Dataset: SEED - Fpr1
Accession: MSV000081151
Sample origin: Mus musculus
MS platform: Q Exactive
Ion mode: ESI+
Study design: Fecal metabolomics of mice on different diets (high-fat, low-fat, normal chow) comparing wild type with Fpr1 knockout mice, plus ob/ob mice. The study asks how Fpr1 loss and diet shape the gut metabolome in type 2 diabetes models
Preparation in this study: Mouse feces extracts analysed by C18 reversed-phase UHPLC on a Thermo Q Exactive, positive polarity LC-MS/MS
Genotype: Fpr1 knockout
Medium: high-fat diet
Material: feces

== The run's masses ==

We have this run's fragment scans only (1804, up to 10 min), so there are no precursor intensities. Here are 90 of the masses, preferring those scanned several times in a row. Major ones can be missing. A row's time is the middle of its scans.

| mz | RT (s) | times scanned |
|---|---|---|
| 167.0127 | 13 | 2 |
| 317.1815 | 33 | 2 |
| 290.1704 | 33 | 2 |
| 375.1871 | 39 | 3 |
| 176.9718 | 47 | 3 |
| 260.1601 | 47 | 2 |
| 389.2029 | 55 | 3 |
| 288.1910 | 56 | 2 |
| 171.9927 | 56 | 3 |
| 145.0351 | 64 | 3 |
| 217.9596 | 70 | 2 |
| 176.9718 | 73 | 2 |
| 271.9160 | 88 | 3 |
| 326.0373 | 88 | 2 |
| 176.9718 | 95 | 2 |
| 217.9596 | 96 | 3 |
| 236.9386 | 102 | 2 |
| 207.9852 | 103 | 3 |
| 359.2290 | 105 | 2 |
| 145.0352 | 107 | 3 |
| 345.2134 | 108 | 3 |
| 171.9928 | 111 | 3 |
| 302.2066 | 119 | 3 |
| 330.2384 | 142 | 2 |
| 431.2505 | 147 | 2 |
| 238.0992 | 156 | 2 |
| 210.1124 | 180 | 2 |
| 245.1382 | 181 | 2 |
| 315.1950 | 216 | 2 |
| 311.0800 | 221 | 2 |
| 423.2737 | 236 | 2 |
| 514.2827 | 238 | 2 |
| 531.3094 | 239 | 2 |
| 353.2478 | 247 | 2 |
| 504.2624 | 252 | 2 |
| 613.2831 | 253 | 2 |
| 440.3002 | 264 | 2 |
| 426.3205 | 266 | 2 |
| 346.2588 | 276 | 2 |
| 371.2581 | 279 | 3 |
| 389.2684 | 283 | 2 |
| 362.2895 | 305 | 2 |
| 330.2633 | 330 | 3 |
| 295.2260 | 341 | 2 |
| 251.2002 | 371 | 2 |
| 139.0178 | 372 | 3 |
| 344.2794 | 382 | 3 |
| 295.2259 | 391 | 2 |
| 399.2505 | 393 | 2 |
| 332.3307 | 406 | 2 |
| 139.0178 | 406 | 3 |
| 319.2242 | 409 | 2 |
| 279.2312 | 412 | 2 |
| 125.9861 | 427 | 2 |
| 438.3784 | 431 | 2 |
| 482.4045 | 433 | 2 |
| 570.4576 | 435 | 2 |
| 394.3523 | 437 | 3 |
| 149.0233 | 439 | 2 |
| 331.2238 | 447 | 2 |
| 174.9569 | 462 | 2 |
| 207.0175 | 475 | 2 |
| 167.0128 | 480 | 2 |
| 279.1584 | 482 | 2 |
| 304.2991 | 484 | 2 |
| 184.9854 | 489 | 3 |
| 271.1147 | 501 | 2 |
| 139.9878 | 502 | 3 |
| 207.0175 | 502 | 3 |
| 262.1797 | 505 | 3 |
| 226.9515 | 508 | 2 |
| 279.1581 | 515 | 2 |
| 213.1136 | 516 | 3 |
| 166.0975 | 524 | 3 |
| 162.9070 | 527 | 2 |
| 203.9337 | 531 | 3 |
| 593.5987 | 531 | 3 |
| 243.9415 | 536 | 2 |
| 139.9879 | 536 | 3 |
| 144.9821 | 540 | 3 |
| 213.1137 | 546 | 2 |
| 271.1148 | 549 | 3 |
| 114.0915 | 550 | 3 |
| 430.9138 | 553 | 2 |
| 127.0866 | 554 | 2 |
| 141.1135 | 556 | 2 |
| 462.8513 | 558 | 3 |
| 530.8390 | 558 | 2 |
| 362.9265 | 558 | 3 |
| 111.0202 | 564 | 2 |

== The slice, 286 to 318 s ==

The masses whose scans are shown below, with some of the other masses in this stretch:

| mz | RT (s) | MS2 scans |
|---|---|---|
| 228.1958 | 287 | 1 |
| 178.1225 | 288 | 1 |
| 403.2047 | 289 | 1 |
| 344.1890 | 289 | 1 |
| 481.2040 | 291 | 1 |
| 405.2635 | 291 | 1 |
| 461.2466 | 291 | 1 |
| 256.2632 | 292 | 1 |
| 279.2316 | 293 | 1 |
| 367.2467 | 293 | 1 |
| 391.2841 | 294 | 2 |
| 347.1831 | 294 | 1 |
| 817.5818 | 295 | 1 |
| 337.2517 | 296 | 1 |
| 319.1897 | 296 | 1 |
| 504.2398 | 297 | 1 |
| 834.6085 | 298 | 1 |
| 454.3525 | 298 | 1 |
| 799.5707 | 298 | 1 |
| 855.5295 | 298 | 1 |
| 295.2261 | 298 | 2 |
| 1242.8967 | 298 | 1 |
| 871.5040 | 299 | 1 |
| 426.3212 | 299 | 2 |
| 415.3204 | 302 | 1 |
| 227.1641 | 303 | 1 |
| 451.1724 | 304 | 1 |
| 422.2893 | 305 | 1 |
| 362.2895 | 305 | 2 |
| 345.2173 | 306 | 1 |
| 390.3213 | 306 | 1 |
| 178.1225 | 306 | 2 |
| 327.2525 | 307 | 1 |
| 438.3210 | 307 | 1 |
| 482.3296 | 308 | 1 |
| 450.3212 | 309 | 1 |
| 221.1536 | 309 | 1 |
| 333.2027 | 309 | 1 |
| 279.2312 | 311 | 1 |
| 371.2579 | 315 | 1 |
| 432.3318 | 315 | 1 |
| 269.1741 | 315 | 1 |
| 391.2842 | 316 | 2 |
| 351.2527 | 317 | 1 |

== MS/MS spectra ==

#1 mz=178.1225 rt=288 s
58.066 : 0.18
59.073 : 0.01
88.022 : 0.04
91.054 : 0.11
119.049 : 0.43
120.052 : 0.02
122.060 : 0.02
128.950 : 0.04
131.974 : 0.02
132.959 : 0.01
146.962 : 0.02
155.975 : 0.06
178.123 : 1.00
Composition C11H16NO+; not identified further. Confidence 1.00.
Chance of each structure for C11H16NO [M]+:
  (3-formylphenyl)methyl-trimethylazanium, C[N+](C)(C)Cc1cccc(C=O)c1 (34%)
  (2-formylphenyl)methyl-trimethylazanium, C[N+](C)(C)Cc1ccccc1C=O (27%)
  trimethyl(phenacyl)azanium, C[N+](C)(C)CC(=O)c1ccccc1 (16%)
  (4-formylphenyl)methyl-trimethylazanium, C[N+](C)(C)Cc1ccc(C=O)cc1 (4%)
  not listed (19%)
Peak formulas, by exact mass:
  178.123 precursor
  122.060 C7H8NO+ (C4H8 lost)
  119.049 C8H7O+ (C3H9N lost)
  91.054 C7H7+ (C4H9NO lost)
  58.066 C3H8N+

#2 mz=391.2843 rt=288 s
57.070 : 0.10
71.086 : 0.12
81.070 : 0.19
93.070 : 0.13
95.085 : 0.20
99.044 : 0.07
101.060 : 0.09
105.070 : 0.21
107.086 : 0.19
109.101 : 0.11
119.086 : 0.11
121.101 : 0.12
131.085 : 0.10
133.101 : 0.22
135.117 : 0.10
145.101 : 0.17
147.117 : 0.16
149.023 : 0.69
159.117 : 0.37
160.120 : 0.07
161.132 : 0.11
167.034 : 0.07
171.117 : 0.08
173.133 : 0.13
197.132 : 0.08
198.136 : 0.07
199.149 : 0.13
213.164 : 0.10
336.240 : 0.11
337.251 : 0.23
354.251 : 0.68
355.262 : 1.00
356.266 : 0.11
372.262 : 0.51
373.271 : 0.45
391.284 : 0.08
Composition C24H39O4+; not identified further. Confidence 1.00. Likely class: Steroids and steroid derivatives.
Peak formulas, by exact mass:
  391.284 precursor
  355.262 C24H35O2+ (2 H2O lost)
  337.251 C24H33O+ (3 H2O lost)
  213.164 C16H21+
  199.149 C15H19+
  197.132 C15H17+
  173.133 C13H17+
  171.117 C13H15+
  167.034 C8H7O4+
  161.132 C12H17+
  159.117 C12H15+
  149.023 C8H5O3+
  147.117 C11H15+
  145.101 C11H13+
  135.117 C10H15+
  133.101 C10H13+
  131.085 C10H11+
  121.101 C9H13+
  119.086 C9H11+
  109.101 C8H13+
  107.086 C8H11+
  105.070 C8H9+
  101.060 C5H9O2+
  99.044 C5H7O2+
  95.085 C7H11+
  93.070 C7H9+
  81.070 C6H9+
  71.086 C5H11+
  57.070 C4H9+

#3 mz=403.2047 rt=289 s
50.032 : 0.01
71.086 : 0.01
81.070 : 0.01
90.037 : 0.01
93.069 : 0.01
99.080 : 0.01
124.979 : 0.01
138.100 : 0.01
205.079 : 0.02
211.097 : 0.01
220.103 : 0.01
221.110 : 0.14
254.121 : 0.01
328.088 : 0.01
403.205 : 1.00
Ion formula probably C22H31N2O3S+. Confidence 0.56.
Chance of each structure for C22H30N2O3S [M+H]+:
  CCc1nc2ccc(CCCNC(=O)C3(C(C)C(=O)O)CCCCC3)cc2s1 (18%)
  CCc1nc2ccc(CCCNC(=O)C3(CCC(=O)O)CCCCC3)cc2s1 (6%)
  CCc1nc2ccc(CCCNC(=O)C3(CC(C)C(=O)O)CCCC3)cc2s1 (5%)
  not listed (71%)
Peak formulas, by exact mass:
  403.205 precursor
  254.121 C13H20NO2S+
  221.110 C12H17N2S+
  205.079 C11H13N2S+
  99.080 C6H11O+
  93.069 C7H9+
  90.037 C3H8NS+
  81.070 C6H9+
  71.086 C5H11+

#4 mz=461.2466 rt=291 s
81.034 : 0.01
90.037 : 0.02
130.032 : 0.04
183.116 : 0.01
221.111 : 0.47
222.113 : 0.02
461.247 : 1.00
Formula candidates: C25H37N2O4S+ 0.65. Top candidate: [M+H]+ of C25H36N2O4S. Under C25H37N2O4S+: fragment formulas: 221.111 C12H17N2S+, 130.032 C5H8NOS+.

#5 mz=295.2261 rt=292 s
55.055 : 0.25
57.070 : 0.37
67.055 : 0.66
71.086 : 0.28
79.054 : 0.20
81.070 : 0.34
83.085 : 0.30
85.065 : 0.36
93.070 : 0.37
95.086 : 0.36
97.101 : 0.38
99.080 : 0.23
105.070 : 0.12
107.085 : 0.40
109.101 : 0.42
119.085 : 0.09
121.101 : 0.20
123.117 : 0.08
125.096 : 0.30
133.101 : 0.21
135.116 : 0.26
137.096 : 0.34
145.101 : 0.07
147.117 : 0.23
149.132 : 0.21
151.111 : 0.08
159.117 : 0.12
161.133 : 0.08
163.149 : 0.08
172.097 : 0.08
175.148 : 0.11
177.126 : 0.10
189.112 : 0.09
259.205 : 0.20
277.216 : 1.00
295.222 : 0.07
Composition C18H31O3+; not identified further. Confidence 1.00.
Peak formulas, by exact mass:
  277.216 C18H29O2+ (H2O lost)
  259.205 C18H27O+ (2 H2O lost)
  177.126 C12H17O+
  175.148 C13H19+
  163.149 C12H19+
  161.133 C12H17+
  159.117 C12H15+
  151.111 C10H15O+
  149.132 C11H17+
  147.117 C11H15+
  145.101 C11H13+
  137.096 C9H13O+
  135.116 C10H15+
  133.101 C10H13+
  125.096 C8H13O+
  123.117 C9H15+
  121.101 C9H13+
  119.085 C9H11+
  109.101 C8H13+
  107.085 C8H11+
  105.070 C8H9+
  99.080 C6H11O+
  97.101 C7H13+
  95.086 C7H11+
  93.070 C7H9+
  85.065 C5H9O+
  83.085 C6H11+
  81.070 C6H9+
  79.054 C6H7+
  71.086 C5H11+
  67.055 C5H7+
  57.070 C4H9+
  55.055 C4H7+

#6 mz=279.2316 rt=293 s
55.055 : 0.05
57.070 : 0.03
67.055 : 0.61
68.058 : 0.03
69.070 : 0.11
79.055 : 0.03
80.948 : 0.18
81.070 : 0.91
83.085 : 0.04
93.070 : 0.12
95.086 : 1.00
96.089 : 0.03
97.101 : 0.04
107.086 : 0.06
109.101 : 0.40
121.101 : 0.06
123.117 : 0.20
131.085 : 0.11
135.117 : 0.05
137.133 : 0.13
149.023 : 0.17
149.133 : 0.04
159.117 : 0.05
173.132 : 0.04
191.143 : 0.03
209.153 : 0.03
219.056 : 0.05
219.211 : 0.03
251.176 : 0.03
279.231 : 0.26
Composition C18H31O2+; not identified further. Confidence 1.00. Likely class: Fatty Acyls.
Peak formulas, by exact mass:
  279.231 precursor
  149.133 C11H17+
  137.133 C10H17+
  135.117 C10H15+
  131.085 C10H11+
  123.117 C9H15+
  121.101 C9H13+
  109.101 C8H13+
  107.086 C8H11+
  95.086 C7H11+
  93.070 C7H9+
  81.070 C6H9+
  69.070 C5H9+
  67.055 C5H7+
  55.055 C4H7+

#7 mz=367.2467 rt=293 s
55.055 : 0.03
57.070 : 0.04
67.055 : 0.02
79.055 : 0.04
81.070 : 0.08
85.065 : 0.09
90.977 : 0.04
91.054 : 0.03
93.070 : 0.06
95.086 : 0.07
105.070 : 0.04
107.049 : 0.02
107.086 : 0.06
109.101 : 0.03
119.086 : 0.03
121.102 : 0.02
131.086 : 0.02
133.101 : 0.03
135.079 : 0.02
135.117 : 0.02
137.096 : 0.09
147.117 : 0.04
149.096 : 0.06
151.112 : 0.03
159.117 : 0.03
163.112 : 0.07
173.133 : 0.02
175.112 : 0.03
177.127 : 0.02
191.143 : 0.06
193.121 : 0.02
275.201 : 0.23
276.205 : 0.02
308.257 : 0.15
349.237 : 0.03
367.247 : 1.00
Ion formula probably C21H35O5+. Confidence 0.69.
Peak formulas, by exact mass:
  367.247 precursor
  349.237 C21H33O4+ (H2O lost)
  275.201 C18H27O2+ (C3H8O3 lost)
  191.143 C13H19O+
  177.127 C12H17O+
  175.112 C12H15O+
  173.133 C13H17+
  163.112 C11H15O+
  159.117 C12H15+
  151.112 C10H15O+
  149.096 C10H13O+
  147.117 C11H15+
  137.096 C9H13O+
  135.117 C10H15+
  135.079 C9H11O+
  133.101 C10H13+
  131.086 C10H11+
  121.102 C9H13+
  119.086 C9H11+
  109.101 C8H13+
  107.086 C8H11+
  107.049 C7H7O+
  105.070 C8H9+
  95.086 C7H11+
  93.070 C7H9+
  91.054 C7H7+
  85.065 C5H9O+
  81.070 C6H9+
  79.055 C6H7+
  67.055 C5H7+
  57.070 C4H9+
  55.055 C4H7+

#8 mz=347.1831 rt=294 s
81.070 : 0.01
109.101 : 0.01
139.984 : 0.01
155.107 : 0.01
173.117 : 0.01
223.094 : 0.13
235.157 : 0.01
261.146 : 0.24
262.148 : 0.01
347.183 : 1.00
C18H28NaO5+; most likely C18H28O5 as [M+Na]+. No structure assigned. Confidence 0.85.
Peak formulas, by exact mass:
  347.183 precursor
  261.146 C14H22NaO3+ (C4H6O2 lost)
  223.094 C10H16NaO4+
  173.117 C9H17O3+
  155.107 C9H15O2+
  109.101 C8H13+
  81.070 C6H9+

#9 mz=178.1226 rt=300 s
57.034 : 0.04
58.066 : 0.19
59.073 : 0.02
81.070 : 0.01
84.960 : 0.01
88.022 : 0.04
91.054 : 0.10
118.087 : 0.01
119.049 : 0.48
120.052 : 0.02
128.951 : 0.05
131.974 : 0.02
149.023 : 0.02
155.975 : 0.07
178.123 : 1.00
Composition C11H16NO+; not identified further. Confidence 1.00.
Chance of each structure for C11H16NO [M]+:
  (3-formylphenyl)methyl-trimethylazanium, C[N+](C)(C)Cc1cccc(C=O)c1 (34%)
  (2-formylphenyl)methyl-trimethylazanium, C[N+](C)(C)Cc1ccccc1C=O (27%)
  trimethyl(phenacyl)azanium, C[N+](C)(C)CC(=O)c1ccccc1 (16%)
  (4-formylphenyl)methyl-trimethylazanium, C[N+](C)(C)Cc1ccc(C=O)cc1 (4%)
  not listed (19%)
Peak formulas, by exact mass:
  178.123 precursor
  119.049 C8H7O+ (C3H9N lost)
  91.054 C7H7+ (C4H9NO lost)
  58.066 C3H8N+
  57.034 C3H5O+

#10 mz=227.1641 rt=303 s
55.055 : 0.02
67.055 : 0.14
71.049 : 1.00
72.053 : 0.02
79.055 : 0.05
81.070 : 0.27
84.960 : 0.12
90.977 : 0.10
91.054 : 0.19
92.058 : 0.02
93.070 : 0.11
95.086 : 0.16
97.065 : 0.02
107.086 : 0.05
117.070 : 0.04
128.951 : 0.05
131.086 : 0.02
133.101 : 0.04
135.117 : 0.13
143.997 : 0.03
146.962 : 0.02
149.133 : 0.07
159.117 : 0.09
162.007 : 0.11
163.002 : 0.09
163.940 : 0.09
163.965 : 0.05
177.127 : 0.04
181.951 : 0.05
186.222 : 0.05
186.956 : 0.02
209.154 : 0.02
A weak lead: FA 12:2;O methyl ester, C13H22O3, [M+H]+. Confidence 0.58.
Peak formulas, by exact mass:
  177.127 C12H17O+
  159.117 C12H15+
  149.133 C11H17+ (C2H6O3 lost)
  135.117 C10H15+ (C3H8O3 lost)
  117.070 C9H9+
  107.086 C8H11+
  95.086 C7H11+
  93.070 C7H9+
  91.054 C7H7+
  81.070 C6H9+
  79.055 C6H7+
  71.049 C4H7O+
  67.055 C5H7+

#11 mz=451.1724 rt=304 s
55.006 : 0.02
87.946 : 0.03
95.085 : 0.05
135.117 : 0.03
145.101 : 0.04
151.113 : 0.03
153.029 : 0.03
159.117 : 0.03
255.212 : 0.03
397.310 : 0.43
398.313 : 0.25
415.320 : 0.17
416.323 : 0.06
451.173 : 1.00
Ion formula probably C24H28NaO7+. Another ion of the same compound would help confirm this.

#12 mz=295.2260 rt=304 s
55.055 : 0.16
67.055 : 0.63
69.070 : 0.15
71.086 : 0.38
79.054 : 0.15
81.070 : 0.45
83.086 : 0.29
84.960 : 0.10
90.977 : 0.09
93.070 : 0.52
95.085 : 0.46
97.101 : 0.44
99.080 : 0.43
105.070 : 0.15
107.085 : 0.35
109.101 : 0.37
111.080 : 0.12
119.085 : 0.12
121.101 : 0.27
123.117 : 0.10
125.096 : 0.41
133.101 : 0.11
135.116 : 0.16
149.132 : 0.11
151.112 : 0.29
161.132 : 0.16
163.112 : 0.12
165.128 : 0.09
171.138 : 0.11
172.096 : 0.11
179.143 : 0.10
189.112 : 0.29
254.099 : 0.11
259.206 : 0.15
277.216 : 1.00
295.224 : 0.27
Composition C18H31O3+; not identified further. Confidence 1.00.
Peak formulas, by exact mass:
  295.224 precursor
  277.216 C18H29O2+ (H2O lost)
  259.206 C18H27O+ (2 H2O lost)
  179.143 C12H19O+
  171.138 C10H19O2+
  165.128 C11H17O+
  163.112 C11H15O+
  161.132 C12H17+
  151.112 C10H15O+
  149.132 C11H17+
  135.116 C10H15+
  133.101 C10H13+
  125.096 C8H13O+
  123.117 C9H15+
  121.101 C9H13+
  119.085 C9H11+
  111.080 C7H11O+
  109.101 C8H13+
  107.085 C8H11+
  105.070 C8H9+
  99.080 C6H11O+
  97.101 C7H13+
  95.085 C7H11+
  93.070 C7H9+
  83.086 C6H11+
  81.070 C6H9+
  79.054 C6H7+
  71.086 C5H11+
  69.070 C5H9+
  67.055 C5H7+
  55.055 C4H7+

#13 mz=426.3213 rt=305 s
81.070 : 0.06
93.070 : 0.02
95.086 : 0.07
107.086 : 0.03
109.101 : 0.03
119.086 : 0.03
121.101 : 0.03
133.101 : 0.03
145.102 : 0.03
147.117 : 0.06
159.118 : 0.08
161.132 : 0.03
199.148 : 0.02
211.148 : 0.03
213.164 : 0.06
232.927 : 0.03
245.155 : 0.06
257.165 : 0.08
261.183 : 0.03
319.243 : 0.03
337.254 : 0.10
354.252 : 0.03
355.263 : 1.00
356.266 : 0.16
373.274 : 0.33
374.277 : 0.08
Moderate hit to cholic acid, C1CC(C(C)CCC(=O)O)C2(C)C(O)CC3C(C(O)CC4CC(O)CCC43C)C12; C24H40O5 as [M+NH4]+. The formula is firmer than the structure.
Peak formulas, by exact mass:
  373.274 C24H37O3+ (2 H2O + NH3 lost)
  355.263 C24H35O2+
  337.254 C24H33O+
  213.164 C16H21+
  199.148 C15H19+
  161.132 C12H17+
  159.118 C12H15+
  147.117 C11H15+
  145.102 C11H13+
  133.101 C10H13+
  121.101 C9H13+
  119.086 C9H11+
  107.086 C8H11+
  95.086 C7H11+
  93.070 C7H9+
  81.070 C6H9+

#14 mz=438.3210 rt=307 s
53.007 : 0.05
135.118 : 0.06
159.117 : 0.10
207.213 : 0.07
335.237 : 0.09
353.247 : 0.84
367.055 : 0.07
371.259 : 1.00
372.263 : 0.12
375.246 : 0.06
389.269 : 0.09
C25H44NO5+; most likely C25H40O5 as [M+NH4]+. No structure assigned. Confidence 0.81. Likely class: Steroids and steroid derivatives. A better scan would help confirm this.
Chance of each structure for C25H40O5 [M+NH4]+:
  CC(CCC(=O)O)C1CCC2C1(C)C(O)CC1C3(C)CCC(=O)CC3CC(O)C12C (5%)
  CC(CCC(=O)O)C1CCC2C3C(O)CC4CC(O)CCC4(C)C3(C)CC(=O)C12C (3%)
  CC(CCC(=O)O)C1CCC2C3C(O)CC4CC(O)CCC4(C)C3CC3OC3C12C (3%)
  not listed (89%)
Peak formulas, by exact mass:
  389.269 C24H37O4+
  371.259 C24H35O3+
  353.247 C24H33O2+
  335.237 C24H31O+
  159.117 C12H15+
  135.118 C10H15+

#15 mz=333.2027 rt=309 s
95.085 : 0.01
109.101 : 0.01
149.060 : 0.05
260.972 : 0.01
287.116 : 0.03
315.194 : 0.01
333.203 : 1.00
Ion formula probably C18H30NaO4+. A better scan would help confirm this. Confidence 0.70.
Peak formulas, by exact mass:
  333.203 precursor
  315.194 C18H28NaO3+ (H2O lost)
  149.060 C9H9O2+
  109.101 C8H13+
  95.085 C7H11+

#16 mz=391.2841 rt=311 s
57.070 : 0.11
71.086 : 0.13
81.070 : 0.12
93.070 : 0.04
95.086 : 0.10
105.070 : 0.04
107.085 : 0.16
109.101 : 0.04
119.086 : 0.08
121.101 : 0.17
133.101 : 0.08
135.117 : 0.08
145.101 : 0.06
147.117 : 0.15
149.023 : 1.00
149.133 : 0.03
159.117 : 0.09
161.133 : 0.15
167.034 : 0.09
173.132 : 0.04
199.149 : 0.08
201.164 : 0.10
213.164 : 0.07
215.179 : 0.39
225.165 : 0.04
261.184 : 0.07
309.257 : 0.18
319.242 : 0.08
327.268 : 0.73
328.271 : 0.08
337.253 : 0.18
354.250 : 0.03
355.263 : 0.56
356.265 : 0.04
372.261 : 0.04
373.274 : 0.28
Composition C24H39O4+; not identified further. Confidence 1.00. Likely class: Steroids and steroid derivatives.
Chance of each structure for C24H38O4 [M+H]+:
  3alpha,12beta-Dihydroxy-5beta-chol-9(11)-en-24-oic Acid, CC(CCC(=O)O)C1CCC2C3CCC4CC(O)CCC4(C)C3=CC(O)C12C (12%)
  CCCC(C)C1C(=O)C(O)C2C3CCC4CCCCC4(C(=O)O)C3CCC12C (5%)
  3beta-Hydroxy-11-oxo-5beta-cholan-24-oic Acid, CC(CCC(=O)O)C1CCC2C3CCC4CC(O)CCC4(C)C3C(=O)CC12C (4%)
  not listed (79%)
Peak formulas, by exact mass:
  373.274 C24H37O3+ (H2O lost)
  355.263 C24H35O2+ (2 H2O lost)
  337.253 C24H33O+ (3 H2O lost)
  327.268 C23H35O+ (CH2O2 + H2O lost)
  319.242 C24H31+
  309.257 C23H33+
  261.184 C17H25O2+
  215.179 C16H23+
  213.164 C16H21+
  201.164 C15H21+
  199.149 C15H19+
  173.132 C13H17+
  167.034 C8H7O4+
  161.133 C12H17+
  159.117 C12H15+
  149.023 C8H5O3+
  147.117 C11H15+
  145.101 C11H13+
  135.117 C10H15+
  133.101 C10H13+
  121.101 C9H13+
  119.086 C9H11+
  107.085 C8H11+
  105.070 C8H9+
  95.086 C7H11+
  93.070 C7H9+
  81.070 C6H9+
  71.086 C5H11+
  57.070 C4H9+

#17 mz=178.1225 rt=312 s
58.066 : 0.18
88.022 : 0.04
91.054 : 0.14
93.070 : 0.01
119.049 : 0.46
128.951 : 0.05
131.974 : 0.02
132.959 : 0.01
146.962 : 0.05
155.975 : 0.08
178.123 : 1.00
Composition C11H16NO+; not identified further. Confidence 1.00.
Chance of each structure for C11H16NO [M]+:
  (2-formylphenyl)methyl-trimethylazanium, C[N+](C)(C)Cc1ccccc1C=O (28%)
  trimethyl(phenacyl)azanium, C[N+](C)(C)CC(=O)c1ccccc1 (17%)
  (3-formylphenyl)methyl-trimethylazanium, C[N+](C)(C)Cc1cccc(C=O)c1 (11%)
  (4-formylphenyl)methyl-trimethylazanium, C[N+](C)(C)Cc1ccc(C=O)cc1 (7%)
  not listed (37%)
Peak formulas, by exact mass:
  178.123 precursor
  119.049 C8H7O+ (C3H9N lost)
  91.054 C7H7+ (C4H9NO lost)
  58.066 C3H8N+

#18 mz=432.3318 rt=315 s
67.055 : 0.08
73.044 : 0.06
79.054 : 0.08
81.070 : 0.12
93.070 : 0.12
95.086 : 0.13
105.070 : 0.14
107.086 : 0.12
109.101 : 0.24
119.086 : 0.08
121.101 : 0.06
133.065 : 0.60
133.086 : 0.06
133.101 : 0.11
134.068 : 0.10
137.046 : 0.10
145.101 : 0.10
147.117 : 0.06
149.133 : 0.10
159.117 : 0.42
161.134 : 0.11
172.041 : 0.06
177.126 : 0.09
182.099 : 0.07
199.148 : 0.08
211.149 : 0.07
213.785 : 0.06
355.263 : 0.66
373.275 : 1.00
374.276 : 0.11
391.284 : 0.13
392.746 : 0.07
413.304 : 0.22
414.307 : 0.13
Ion formula probably C23H46NO6+. The call may need more than this one scan.

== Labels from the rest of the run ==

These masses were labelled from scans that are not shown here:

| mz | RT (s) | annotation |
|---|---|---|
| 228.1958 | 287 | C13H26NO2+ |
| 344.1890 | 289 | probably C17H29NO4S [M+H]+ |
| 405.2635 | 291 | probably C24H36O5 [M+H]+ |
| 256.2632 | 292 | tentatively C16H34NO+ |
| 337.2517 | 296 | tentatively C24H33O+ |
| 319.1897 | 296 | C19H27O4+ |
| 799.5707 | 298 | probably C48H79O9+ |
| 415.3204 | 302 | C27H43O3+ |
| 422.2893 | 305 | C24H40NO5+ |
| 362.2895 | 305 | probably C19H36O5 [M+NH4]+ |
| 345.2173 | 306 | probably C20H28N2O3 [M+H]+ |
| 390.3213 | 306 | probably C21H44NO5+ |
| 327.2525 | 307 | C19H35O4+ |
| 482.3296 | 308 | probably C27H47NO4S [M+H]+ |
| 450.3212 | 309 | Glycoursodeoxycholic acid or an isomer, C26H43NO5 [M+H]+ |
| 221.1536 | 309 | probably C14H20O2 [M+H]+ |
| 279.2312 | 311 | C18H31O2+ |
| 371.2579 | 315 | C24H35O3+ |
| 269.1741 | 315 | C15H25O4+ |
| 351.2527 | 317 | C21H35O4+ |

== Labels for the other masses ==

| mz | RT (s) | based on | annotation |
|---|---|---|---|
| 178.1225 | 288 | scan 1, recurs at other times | C11H16NO+ (perhaps background, or a peak's tail) |
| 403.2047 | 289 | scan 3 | tentatively C22H31N2O3S+ |
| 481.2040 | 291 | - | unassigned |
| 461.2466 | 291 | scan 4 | unassigned |
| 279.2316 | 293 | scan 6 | C18H31O2+ |
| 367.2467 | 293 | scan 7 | tentatively C21H35O5+ |
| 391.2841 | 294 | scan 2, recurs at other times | C24H39O4+ (perhaps background, or a peak's tail) |
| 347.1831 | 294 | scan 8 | probably C18H28O5 [M+Na]+ |
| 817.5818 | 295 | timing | probably [2M+H]+ of the molecule that gives 426.3212 (tentatively cholic acid or an isomer) |
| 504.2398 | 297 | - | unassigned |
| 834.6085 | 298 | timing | probably [2M+NH4]+ of the molecule that gives 426.3212 (tentatively cholic acid or an isomer) |
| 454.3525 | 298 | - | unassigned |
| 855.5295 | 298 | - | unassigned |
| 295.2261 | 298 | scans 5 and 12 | C18H31O3+ |
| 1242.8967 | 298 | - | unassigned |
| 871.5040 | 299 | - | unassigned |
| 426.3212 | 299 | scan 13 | tentatively cholic acid or an isomer, C24H40O5 [M+NH4]+ |
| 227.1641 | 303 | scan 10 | tentatively FA 12:2;O methyl ester, C13H22O3 [M+H]+ |
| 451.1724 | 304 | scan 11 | tentatively C24H28NaO7+ |
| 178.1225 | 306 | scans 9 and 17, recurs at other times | C11H16NO+ (perhaps background, or a peak's tail) |
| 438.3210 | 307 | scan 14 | probably C25H40O5 [M+NH4]+ |
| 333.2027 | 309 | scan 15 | tentatively C18H30NaO4+ |
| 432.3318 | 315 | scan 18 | tentatively C23H46NO6+ |
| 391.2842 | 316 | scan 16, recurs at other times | C24H39O4+ (perhaps background, or a peak's tail) |

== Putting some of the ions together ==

- At 299 s, 3 masses probably come from one molecule, tentatively cholic acid or an isomer (C24H40O5): 426.3212 [M+NH4]+, 817.5818 [2M+H]+ and 834.6085 [2M+NH4]+.